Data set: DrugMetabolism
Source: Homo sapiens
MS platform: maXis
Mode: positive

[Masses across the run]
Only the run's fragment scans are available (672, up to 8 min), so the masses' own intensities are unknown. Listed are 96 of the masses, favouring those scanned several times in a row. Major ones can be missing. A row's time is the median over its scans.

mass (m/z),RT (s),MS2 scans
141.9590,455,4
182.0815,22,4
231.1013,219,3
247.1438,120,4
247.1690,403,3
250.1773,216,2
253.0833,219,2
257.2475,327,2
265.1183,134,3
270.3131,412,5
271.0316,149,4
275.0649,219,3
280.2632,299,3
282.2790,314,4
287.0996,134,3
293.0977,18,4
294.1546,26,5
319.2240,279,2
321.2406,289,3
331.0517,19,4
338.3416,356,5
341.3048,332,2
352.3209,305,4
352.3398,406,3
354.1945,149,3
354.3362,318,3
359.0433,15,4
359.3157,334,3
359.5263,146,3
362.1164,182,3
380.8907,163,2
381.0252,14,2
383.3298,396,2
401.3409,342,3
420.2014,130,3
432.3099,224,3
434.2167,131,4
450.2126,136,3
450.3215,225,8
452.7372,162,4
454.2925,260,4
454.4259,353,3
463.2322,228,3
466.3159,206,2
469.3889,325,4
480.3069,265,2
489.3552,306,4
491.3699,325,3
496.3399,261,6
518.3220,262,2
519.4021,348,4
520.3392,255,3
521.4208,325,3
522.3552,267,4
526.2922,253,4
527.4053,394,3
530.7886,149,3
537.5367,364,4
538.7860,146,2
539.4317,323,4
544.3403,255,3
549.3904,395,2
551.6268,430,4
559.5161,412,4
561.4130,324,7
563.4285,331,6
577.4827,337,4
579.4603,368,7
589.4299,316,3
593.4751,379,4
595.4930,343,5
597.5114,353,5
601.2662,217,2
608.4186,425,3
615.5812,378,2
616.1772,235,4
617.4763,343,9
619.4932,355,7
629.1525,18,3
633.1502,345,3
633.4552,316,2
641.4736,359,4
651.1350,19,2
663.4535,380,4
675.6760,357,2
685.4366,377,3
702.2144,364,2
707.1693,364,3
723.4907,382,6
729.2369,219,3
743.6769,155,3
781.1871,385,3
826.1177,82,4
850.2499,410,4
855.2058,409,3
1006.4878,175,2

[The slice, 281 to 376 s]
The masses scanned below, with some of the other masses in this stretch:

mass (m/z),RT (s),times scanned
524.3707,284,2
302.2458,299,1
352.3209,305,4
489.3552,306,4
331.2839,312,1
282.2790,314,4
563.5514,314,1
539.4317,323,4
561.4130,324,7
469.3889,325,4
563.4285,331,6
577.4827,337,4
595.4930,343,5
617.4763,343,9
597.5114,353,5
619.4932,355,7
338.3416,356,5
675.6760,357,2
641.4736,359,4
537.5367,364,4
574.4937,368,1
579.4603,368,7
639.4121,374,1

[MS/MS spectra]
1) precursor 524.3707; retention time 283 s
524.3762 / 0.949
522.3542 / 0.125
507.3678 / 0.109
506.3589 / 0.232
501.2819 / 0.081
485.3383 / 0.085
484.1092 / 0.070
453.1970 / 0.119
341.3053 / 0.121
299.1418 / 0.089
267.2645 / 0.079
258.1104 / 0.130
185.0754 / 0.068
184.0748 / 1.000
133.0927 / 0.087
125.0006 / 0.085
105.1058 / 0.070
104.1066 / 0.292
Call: LPC 18:0, C26H54NO7P, [M+H]+; lysophosphatidylcholine by its class-specific fragments.
Peak assignments:
  104.1066 C5H14NO+
  125.0006 C2H6O4P+
  184.0748 C5H15NO4P+
  258.1104 C8H21NO6P+
  341.3053 C21H41O3+
  524.3762 precursor

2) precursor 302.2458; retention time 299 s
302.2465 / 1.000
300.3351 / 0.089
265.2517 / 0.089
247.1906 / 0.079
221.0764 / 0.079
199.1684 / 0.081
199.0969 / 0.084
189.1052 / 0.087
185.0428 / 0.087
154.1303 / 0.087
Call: The ion is C18H33NNaO+. Another ion of the same compound would help confirm this.

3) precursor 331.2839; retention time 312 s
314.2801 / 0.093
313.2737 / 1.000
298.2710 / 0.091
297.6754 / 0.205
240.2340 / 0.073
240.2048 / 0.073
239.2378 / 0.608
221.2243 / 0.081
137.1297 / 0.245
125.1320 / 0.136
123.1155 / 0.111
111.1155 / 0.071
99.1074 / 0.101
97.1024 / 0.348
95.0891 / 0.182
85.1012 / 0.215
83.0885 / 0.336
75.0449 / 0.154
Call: The ion is C19H39O4+. (p = 1.00).
Peak assignments:
  75.0449 C3H7O2+
  85.1012 C6H13+
  97.1024 C7H13+
  125.1320 C9H17+
  239.2378 C16H31O+ (loss of C3H8O3)
  313.2737 C19H37O3+ (loss of H2O)

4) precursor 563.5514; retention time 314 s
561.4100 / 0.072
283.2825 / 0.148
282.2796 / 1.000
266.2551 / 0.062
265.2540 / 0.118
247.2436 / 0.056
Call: Probably FA 18:1 amide, C18H35NO, as [2M+H]+. Another ion of the same compound would help confirm this. (p = 0.74).
Peak assignments:
  247.2436 C18H31+
  265.2540 C18H33O+
  282.2796 C18H36NO+

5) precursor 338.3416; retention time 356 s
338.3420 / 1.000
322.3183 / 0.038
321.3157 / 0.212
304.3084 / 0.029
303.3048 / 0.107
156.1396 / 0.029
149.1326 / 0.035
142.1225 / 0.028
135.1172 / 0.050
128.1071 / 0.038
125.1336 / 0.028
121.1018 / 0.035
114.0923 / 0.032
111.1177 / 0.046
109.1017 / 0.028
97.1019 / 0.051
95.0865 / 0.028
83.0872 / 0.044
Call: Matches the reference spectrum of FA 22:1 amide: C22H43NO, ion [M+H]+. The chain is known only by its carbons and double bonds. Class: fatty acid amide.
Peak assignments:
  95.0865 C7H11+
  97.1019 C7H13+
  109.1017 C8H13+
  111.1177 C8H15+
  114.0923 C6H12NO+
  121.1018 C9H13+
  125.1336 C9H17+
  128.1071 C7H14NO+
  135.1172 C10H15+
  142.1225 C8H16NO+
  149.1326 C11H17+
  156.1396 C9H18NO+
  303.3048 C22H39+ (loss of H2O + NH3)
  321.3157 C22H41O+ (loss of NH3)
  338.3420 precursor

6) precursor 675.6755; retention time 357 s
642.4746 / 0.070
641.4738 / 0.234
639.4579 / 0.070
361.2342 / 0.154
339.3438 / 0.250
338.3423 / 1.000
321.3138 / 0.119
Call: Appears at about the same time as scan 5, and the two masses fit one molecule, C22H43NO, as [M+H]+ there and [2M+H]+ here. That would make the ion C44H87N2O2+.
Peak assignments:
  338.3423 C22H44NO+

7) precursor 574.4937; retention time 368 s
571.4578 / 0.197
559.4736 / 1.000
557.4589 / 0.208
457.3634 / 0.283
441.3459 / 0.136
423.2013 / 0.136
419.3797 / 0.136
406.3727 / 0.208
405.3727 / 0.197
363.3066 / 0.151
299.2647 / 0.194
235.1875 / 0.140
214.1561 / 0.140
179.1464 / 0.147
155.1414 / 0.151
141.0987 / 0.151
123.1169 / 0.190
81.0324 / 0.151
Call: Small ions: 123.1169 C9H15+.

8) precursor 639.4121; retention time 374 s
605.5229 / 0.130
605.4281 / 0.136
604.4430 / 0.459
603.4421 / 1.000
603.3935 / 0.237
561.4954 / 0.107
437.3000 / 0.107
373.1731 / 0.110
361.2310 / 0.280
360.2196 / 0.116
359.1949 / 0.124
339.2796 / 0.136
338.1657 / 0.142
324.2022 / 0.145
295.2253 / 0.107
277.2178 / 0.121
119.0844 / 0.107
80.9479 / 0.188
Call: Neutral losses: H2S to 605.4281, 2 H2O to 603.3935.

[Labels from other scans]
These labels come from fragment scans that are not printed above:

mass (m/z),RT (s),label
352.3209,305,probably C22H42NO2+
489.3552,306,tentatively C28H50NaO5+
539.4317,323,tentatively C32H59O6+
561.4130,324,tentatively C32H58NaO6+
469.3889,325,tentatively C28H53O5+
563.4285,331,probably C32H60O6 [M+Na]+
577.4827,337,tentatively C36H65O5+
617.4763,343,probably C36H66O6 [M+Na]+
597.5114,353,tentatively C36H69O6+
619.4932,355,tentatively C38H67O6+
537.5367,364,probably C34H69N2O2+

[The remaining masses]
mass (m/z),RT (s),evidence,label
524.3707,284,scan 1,"LPC 18:0, C26H54NO7P [M+H]+"
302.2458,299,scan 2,probably C18H33NNaO+
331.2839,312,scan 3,C19H39O4+
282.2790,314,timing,"probably [M+H]+ of the molecule that gives 563.5514 (likely FA 18:1 amide), usually a lab contaminant"
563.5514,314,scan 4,"likely FA 18:1 amide, C18H35NO [2M+H]+, usually a lab contaminant"
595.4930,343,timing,probably [M+H]+ of the molecule that gives 617.4763 (C36H66O6)
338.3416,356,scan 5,"putatively FA 22:1 amide, C22H43NO [M+H]+, usually a lab contaminant"
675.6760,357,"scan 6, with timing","probably [2M+H]+ of the molecule that gives 338.3416 (putatively FA 22:1 amide), usually a lab contaminant"
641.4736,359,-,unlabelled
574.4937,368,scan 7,unlabelled
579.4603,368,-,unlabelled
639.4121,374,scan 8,unlabelled

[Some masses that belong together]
- At 314 s, 2 masses probably come from one molecule, likely FA 18:1 amide (C18H35NO), usually a lab contaminant: 563.5514 [2M+H]+ and 282.2790 [M+H]+.
- At 343 s, 2 masses probably come from one molecule, C36H66O6: 617.4763 [M+Na]+ and 595.4930 [M+H]+.
- At 356 s, 2 masses probably come from one molecule, putatively FA 22:1 amide (C22H43NO), usually a lab contaminant: 338.3416 [M+H]+ and 675.6760 [2M+H]+.